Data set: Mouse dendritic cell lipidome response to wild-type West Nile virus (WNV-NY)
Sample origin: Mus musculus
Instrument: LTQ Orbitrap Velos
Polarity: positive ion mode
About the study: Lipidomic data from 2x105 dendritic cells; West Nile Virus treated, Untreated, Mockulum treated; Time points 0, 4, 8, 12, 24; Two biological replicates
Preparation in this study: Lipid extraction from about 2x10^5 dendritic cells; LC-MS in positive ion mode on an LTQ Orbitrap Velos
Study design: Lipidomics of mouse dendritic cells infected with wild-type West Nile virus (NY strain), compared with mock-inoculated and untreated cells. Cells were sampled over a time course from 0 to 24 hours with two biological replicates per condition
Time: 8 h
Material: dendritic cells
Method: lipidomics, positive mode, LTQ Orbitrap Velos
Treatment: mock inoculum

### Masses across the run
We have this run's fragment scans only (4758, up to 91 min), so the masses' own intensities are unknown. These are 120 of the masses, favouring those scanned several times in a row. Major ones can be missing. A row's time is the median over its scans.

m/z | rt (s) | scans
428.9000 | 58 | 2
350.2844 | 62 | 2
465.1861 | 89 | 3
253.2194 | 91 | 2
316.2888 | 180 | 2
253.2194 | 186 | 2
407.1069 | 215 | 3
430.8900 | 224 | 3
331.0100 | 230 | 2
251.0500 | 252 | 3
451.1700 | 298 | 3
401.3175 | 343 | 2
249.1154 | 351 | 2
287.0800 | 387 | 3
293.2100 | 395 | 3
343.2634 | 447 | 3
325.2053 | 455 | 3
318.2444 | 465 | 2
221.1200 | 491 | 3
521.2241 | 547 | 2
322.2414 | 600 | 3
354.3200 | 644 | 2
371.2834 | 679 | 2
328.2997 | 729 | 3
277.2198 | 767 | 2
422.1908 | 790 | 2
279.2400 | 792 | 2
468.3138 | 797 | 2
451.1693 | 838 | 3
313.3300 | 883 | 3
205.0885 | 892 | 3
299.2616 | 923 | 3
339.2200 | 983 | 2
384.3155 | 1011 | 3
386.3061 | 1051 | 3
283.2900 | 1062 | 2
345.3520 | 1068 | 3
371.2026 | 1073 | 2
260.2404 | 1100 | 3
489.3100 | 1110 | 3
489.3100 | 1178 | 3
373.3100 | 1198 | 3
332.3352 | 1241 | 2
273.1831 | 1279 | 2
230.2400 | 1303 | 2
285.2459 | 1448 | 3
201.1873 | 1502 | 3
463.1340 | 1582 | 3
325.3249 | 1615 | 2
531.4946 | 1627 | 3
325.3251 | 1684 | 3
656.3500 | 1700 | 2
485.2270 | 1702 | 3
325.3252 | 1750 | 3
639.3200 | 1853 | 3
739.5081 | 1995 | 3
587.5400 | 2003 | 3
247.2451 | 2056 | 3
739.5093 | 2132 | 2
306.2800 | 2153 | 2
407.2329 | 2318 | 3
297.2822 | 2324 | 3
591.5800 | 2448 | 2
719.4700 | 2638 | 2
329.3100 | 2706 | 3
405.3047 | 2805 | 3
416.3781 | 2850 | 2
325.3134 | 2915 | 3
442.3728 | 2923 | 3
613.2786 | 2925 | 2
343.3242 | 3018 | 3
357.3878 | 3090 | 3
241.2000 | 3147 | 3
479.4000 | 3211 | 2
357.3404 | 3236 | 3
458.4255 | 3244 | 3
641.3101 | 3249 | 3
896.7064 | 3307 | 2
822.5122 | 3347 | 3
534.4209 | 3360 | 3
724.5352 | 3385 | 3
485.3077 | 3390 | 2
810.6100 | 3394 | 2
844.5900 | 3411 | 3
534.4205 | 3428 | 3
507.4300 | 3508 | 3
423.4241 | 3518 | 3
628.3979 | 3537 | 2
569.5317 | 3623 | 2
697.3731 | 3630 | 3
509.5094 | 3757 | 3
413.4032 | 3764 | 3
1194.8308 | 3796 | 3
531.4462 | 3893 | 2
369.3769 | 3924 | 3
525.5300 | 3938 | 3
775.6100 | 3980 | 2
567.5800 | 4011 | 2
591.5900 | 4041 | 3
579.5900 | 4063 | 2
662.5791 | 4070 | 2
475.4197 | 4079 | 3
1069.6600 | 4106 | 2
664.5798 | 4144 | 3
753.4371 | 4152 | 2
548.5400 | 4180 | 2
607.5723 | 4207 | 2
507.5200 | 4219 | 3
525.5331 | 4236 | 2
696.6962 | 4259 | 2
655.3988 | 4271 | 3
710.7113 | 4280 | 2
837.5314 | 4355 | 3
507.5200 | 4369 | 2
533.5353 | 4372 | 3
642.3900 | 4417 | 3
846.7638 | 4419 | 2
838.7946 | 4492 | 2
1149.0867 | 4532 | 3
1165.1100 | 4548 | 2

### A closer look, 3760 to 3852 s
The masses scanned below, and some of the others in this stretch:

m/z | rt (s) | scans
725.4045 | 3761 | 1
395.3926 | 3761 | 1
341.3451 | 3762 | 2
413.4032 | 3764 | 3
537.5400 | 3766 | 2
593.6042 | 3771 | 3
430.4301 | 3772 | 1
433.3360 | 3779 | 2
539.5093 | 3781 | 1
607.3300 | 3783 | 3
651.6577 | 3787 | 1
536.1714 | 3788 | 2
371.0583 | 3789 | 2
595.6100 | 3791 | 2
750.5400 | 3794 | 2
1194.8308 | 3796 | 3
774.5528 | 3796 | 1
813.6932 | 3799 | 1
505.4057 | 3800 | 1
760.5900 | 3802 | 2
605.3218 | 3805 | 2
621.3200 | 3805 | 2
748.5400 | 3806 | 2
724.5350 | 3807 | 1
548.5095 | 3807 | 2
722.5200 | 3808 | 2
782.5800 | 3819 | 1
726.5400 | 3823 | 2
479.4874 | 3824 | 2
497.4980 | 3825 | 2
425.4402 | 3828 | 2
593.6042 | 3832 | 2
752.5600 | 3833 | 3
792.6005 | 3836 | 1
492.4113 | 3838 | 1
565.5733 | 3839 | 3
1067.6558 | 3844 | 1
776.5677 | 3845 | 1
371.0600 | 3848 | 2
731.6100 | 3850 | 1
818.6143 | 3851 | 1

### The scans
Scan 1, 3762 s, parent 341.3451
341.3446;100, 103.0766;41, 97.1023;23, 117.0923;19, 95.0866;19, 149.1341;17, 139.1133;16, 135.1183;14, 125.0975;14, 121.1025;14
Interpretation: Ion C22H45O2+, likely [M+H]+ of C22H44O2; structure open.
Structure candidates for C22H44O2 [M+H]+, most likely first: Methyl heneicosanoate, CCCCCCCCCCCCCCCCCCCCC(=O)OC: 9% | something else: 91%
Fragment ions: 95.0866 = C7H11+ | 97.1023 = C7H13+ | 103.0766 = C5H11O2+ | 117.0923 = C6H13O2+ | 121.1025 = C9H13+ | 125.0975 = C8H13O+ | 135.1183 = C10H15+ | 139.1133 = C9H15O+ | 149.1341 = C11H17+ | 341.3446 = C22H45O2+ (precursor)

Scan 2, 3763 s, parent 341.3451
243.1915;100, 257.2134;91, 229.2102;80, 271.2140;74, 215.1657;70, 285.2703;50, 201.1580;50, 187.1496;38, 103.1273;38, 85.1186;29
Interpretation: Ion formula C22H45O2+; adduct and structure open. A better scan would help confirm this. Some main peaks are unassigned, so the spectrum may be mixed.

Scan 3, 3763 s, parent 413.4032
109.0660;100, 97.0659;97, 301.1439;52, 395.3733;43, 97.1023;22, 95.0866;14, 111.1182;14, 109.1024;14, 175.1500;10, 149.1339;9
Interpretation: Ion C26H53O3+, likely [M+H]+ of C26H52O3; structure open.
Fragment ions: 95.0866 = C7H11+ | 97.0659 = C6H9O+ | 97.1023 = C7H13+ | 109.0660 = C7H9O+ | 109.1024 = C8H13+ | 111.1182 = C8H15+ | 149.1339 = C11H17+ | 175.1500 = C13H19+

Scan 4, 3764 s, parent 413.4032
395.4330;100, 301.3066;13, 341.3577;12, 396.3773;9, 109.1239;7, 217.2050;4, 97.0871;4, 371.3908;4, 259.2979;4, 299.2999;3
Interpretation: Best ion formula, uncertain: C26H53O3+. A better scan would help confirm this. Some main peaks are unassigned, so the spectrum may be mixed.

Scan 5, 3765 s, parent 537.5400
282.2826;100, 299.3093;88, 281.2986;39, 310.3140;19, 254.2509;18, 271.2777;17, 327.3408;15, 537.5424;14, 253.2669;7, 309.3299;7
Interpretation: Ion C34H69N2O2+, likely [M+H]+ of C34H68N2O2; structure open. Class: Fatty Acyls.
Fragment ions: 253.2669 = C16H33N2+ | 254.2509 = C16H32NO+ | 271.2777 = C16H35N2O+ | 281.2986 = C18H37N2+ | 282.2826 = C18H36NO+ | 299.3093 = C18H39N2O+ | 309.3299 = C20H41N2+ | 310.3140 = C20H40NO+ | 327.3408 = C20H43N2O+ | 537.5424 = C34H69N2O2+ (precursor)

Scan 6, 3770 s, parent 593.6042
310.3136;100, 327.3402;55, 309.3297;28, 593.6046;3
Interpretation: Likely CCCCCCCCCCCCCCCCCC(=O)NCCNC(=O)CCCCCCCCCCCCCCCCC or a close isomer (C38H76N2O2, [M+H]+).
Fragment ions: 309.3297 = C20H41N2+ | 310.3136 = C20H40NO+ | 327.3402 = C20H43N2O+ | 593.6046 = C38H77N2O2+ (precursor)

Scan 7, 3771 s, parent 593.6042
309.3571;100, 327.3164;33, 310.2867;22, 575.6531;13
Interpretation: Likely CCCCCCCCCCCCCCCCCC(=O)NCCNC(=O)CCCCCCCCCCCCCCCCC or a close isomer (C38H76N2O2, [M+H]+). Class: Fatty Acyls. A better scan would help confirm this.
Fragment ions: 309.3571 = C22H45+

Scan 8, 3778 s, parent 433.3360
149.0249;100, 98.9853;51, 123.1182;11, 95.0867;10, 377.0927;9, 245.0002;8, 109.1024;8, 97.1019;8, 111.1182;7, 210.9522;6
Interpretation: Best ion formula, uncertain: C27H45O4+.
Structure candidates for C27H44O4 [M+H]+, most likely first: 2-O-decyl 1-O-nonyl benzene-1,2-dicarboxylate, CCCCCCCCCCOC(=O)c1ccccc1C(=O)OCCCCCCCCC: 16% | something else: 84%
Fragment ions: 95.0867 = C7H11+ | 97.1019 = C7H13+ | 109.1024 = C8H13+ | 111.1182 = C8H15+ | 123.1182 = C9H15+ | 149.0249 = C8H5O3+

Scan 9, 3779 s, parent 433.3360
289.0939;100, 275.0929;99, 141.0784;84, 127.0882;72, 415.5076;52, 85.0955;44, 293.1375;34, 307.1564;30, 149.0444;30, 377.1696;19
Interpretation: Best ion formula, uncertain: C27H45O4+. A better scan would help confirm this. Some main peaks are unassigned, so the spectrum may be mixed.

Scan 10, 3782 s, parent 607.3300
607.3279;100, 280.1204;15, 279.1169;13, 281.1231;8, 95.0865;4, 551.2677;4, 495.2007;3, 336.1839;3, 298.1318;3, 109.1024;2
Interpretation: Losses from the precursor: C4H8 to 551.2677.

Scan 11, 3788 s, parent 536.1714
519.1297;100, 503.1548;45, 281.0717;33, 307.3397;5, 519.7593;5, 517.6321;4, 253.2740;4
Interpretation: Reads as siloxane background ion. A better scan would help confirm this.

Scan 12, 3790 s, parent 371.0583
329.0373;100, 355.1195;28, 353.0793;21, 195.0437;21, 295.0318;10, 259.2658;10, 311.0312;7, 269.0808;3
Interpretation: Ranked ion formulas (unconfirmed): C14H15N2O8S+, score 0.09.

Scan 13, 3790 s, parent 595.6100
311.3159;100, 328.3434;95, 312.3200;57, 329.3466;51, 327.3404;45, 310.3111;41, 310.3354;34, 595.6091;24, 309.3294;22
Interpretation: Best ion formula, uncertain: C38H77N2O2+. What was isolated is the M+2 isotope of that ion.

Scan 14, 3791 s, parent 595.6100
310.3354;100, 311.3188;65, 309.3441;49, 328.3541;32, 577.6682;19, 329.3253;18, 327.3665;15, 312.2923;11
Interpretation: Best ion formula, uncertain: C38H77N2O2+. What was isolated is the M+2 isotope of that ion.

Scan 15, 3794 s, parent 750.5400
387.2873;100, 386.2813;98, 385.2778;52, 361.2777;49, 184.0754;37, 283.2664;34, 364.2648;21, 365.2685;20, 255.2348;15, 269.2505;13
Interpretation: Unassigned.

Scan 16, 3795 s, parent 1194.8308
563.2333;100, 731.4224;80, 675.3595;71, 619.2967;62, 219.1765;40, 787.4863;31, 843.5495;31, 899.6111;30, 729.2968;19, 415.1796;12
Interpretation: Best ion formula, uncertain: C73H112NO12+.
Fragment ions: 219.1765 = C15H23O+ | 415.1796 = C23H27O7+ | 675.3595 = C40H51O9+ | 729.2968 = C41H45O12+ | 731.4224 = C44H59O9+ | 787.4863 = C48H67O9+ | 843.5495 = C52H75O9+ | 899.6111 = C56H83O9+

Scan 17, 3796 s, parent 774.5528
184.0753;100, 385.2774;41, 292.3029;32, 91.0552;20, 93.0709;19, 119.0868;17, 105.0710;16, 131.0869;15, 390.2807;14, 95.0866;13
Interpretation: Ion formula C45H77NO7P+; adduct and structure open. Class: Glycerophospholipids.
Fragment ions: 91.0552 = C7H7+ | 93.0709 = C7H9+ | 95.0866 = C7H11+ | 105.0710 = C8H9+ | 119.0868 = C9H11+ | 131.0869 = C10H11+ | 184.0753 = C5H15NO4P+ | 292.3029 = C20H38N+

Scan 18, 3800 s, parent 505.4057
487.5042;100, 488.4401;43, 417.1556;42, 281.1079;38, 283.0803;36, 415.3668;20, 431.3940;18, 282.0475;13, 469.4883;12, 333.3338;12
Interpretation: Reads as siloxane background ion. A better scan would help confirm this.

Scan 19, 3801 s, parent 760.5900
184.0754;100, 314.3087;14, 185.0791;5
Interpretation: [M+H]+ of PC 34:1, C42H82NO8P (rule-based lipid annotation).
Fragment ions: 184.0754 = C5H15NO4P+ | 314.3087 = C19H40NO2+

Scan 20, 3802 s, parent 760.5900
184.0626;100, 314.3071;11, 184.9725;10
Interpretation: Likely the lipid PC 34:1 (C42H82NO8P, [M+H]+).
Fragment ions: 184.0626 = C8H10NO4+ | 314.3071 = C19H40NO2+

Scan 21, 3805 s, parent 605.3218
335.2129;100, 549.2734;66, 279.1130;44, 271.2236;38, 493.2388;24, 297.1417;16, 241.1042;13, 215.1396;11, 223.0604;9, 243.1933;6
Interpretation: Best ion formula, uncertain: C33H51O6P2+. A better scan would help confirm this.

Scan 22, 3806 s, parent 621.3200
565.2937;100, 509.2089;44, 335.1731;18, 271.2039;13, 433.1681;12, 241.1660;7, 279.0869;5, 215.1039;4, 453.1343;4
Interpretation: Ion C33H51O7P2+, likely [M+H]+ of C33H50O7P2; structure open. A better scan would help confirm this.
Structure candidates for C33H50O7P2 [M+H]+, most likely first: CC(C)(C)c1ccc(OP2OCC3(CO2)COP(=O)(Oc2ccc(C(C)(C)C)cc2C(C)(C)C)OC3)c(C(C)(C)C)c1: 29% | CC(C)(C)c1ccc(OP2(=O)OCC3(CO2)COP(=O)(c2ccc(C(C)(C)C)cc2C(C)(C)C)OC3)c(C(C)(C)C)c1 (in silico): 3% | something else: 68%
Fragment ions: 565.2937 = C30H47O6P2+ loss of C3H4O

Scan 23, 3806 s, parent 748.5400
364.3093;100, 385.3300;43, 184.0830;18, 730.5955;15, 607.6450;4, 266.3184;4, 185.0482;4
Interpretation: Best ion formula, uncertain: C43H75NO7P+.

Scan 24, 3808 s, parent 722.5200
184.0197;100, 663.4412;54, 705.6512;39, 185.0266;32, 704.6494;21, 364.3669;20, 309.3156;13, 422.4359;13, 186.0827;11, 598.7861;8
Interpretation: Ion formula C41H73NO7P+; adduct and structure open. A better scan would help confirm this.

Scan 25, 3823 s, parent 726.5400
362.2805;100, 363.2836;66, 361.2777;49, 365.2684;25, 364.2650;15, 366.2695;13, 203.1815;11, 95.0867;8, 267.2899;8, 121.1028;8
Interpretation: Best ion formula, uncertain: C41H75NO7P+. What was isolated is the M+2 isotope of that ion.

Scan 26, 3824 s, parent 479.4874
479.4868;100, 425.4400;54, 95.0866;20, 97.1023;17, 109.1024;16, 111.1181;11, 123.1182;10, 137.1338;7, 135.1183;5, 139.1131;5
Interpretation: Best ion formula, uncertain: C32H63O2+.
Fragment ions: 95.0866 = C7H11+ | 97.1023 = C7H13+ | 109.1024 = C8H13+ | 111.1181 = C8H15+ | 123.1182 = C9H15+ | 135.1183 = C10H15+ | 137.1338 = C10H17+ | 139.1131 = C9H15O+ | 425.4400 = C28H57O2+ loss of C4H6 | 479.4868 = C32H63O2+ (precursor)

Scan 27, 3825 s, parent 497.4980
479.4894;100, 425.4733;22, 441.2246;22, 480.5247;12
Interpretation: Best ion formula, uncertain: C32H65O3+.
Fragment ions: 425.4733 = C29H61O+ loss of C3H4O2 | 479.4894 = C32H63O2+ loss of H2O

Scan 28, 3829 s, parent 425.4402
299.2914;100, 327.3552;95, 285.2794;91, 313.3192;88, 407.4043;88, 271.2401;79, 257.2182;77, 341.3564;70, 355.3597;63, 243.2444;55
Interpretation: Ion formula C28H57O2+; adduct and structure open. A better scan would help confirm this. Some main peaks are unassigned, so the spectrum may be mixed.

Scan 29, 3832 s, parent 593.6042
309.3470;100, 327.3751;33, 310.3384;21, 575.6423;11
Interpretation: Ion formula C38H77N2O2+; adduct and structure open. A better scan would help confirm this. Some main peaks are unassigned, so the spectrum may be mixed.

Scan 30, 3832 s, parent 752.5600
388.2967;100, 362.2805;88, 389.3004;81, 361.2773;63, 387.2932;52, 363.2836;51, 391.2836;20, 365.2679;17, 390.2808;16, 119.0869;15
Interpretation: No annotation.

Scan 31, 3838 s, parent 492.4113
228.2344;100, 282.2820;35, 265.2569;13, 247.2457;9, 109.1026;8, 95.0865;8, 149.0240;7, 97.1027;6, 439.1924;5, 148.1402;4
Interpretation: Small ions: 109.1026 C8H13+, 97.1027 C7H13+. Ranked ion formulas (unconfirmed): C30H54NO4+, score 0.43; C27H58NO4S+, score 0.23.

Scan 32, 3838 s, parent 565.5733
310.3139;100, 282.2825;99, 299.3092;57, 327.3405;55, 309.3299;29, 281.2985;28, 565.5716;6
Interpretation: Likely N-[2-(hexadecanoylamino)ethyl]octadecanamide, CCCCCCCCCCCCCCCCCC(=O)NCCNC(=O)CCCCCCCCCCCCCCC or a close isomer (C36H72N2O2, [M+H]+).
Fragment ions: 281.2985 = C18H37N2+ | 282.2825 = C18H36NO+ | 299.3092 = C18H39N2O+ | 309.3299 = C20H41N2+ | 310.3139 = C20H40NO+ | 327.3405 = C20H43N2O+ | 565.5716 = C36H73N2O2+ (precursor)

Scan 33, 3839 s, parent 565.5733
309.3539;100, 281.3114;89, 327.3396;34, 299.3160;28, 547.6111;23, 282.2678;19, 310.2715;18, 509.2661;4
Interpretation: Tentatively N-[2-(hexadecanoylamino)ethyl]octadecanamide, CCCCCCCCCCCCCCCCCC(=O)NCCNC(=O)CCCCCCCCCCCCCCC or a related isomer (C36H72N2O2, [M+H]+). A better scan would help confirm this.
Fragment ions: 309.3539 = C22H45+ | 327.3396 = C20H43N2O+

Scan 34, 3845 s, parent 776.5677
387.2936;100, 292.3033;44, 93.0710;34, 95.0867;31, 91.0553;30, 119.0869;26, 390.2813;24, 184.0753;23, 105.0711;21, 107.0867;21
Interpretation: Ion formula C45H79NO7P+; adduct and structure open. Class: Glycerophospholipids.
Fragment ions: 91.0553 = C7H7+ | 93.0710 = C7H9+ | 95.0867 = C7H11+ | 105.0711 = C8H9+ | 107.0867 = C8H11+ | 119.0869 = C9H11+ | 184.0753 = C5H15NO4P+ | 292.3033 = C20H38N+ | 387.2936 = C25H39O3+

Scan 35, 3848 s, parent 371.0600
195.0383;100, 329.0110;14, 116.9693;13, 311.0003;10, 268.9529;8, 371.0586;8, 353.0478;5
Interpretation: Ranked ion formulas (unconfirmed): C10H15N2O13+, score 0.33.

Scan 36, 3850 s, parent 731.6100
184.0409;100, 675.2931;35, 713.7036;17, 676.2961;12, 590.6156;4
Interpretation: Best ion formula, uncertain: C41H84N2O6P+.

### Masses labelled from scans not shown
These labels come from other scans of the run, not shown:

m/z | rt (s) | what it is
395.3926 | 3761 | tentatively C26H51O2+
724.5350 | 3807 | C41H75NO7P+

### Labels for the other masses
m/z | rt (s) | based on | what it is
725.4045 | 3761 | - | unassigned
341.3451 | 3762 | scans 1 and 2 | probably C22H44O2 [M+H]+
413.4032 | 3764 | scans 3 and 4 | probably C26H52O3 [M+H]+
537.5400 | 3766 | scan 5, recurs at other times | probably C34H68N2O2 [M+H]+ (perhaps background, or a peak's tail)
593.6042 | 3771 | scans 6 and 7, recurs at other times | likely CCCCCCCCCCCCCCCCCC(=O)NCCNC(=O)CCCCCCCCCCCCCCCCC or an isomer, C38H76N2O2 [M+H]+, usually a lab contaminant (perhaps background, or a peak's tail)
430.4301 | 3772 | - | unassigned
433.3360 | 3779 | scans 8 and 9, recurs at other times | tentatively C27H45O4+ (perhaps background, or a peak's tail)
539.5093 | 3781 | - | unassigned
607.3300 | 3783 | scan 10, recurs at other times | unassigned (perhaps background, or a peak's tail)
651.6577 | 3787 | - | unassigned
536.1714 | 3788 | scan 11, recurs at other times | probably a siloxane background ion (perhaps background, or a peak's tail)
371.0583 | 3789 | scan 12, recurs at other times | unassigned (perhaps background, or a peak's tail)
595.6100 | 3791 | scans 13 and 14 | perhaps an isotope peak of C38H77N2O2+
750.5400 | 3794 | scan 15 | unassigned
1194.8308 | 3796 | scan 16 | tentatively C73H112NO12+
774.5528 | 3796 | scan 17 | C45H77NO7P+
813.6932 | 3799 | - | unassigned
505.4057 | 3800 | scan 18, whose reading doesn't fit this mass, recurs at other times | unassigned (perhaps background, or a peak's tail)
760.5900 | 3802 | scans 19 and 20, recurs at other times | PC 34:1, C42H82NO8P [M+H]+ (perhaps background, or a peak's tail)
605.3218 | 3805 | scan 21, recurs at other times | tentatively C33H51O6P2+ (perhaps background, or a peak's tail)
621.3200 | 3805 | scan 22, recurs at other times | probably C33H50O7P2 [M+H]+ (perhaps background, or a peak's tail)
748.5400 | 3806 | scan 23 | tentatively C43H75NO7P+
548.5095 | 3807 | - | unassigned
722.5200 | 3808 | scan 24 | probably C41H73NO7P+
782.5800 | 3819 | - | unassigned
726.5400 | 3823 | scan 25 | perhaps an isotope peak of C41H75NO7P+
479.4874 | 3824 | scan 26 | tentatively C32H63O2+
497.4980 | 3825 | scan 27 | tentatively C32H65O3+
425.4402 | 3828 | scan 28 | probably C28H57O2+ (the spectrum may be mixed)
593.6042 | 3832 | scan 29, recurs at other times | probably C38H77N2O2+ (the spectrum may be mixed) (perhaps background, or a peak's tail)
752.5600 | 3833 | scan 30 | unassigned
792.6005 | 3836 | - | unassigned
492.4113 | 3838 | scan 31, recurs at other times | unassigned (perhaps background, or a peak's tail)
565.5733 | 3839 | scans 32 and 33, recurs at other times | likely N-[2-(hexadecanoylamino)ethyl]octadecanamide or an isomer, C36H72N2O2 [M+H]+, usually a lab contaminant (perhaps background, or a peak's tail)
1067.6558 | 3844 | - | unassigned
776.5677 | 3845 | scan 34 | C45H79NO7P+
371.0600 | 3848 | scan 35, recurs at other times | unassigned (perhaps background, or a peak's tail)
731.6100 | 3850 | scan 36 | tentatively C41H84N2O6P+
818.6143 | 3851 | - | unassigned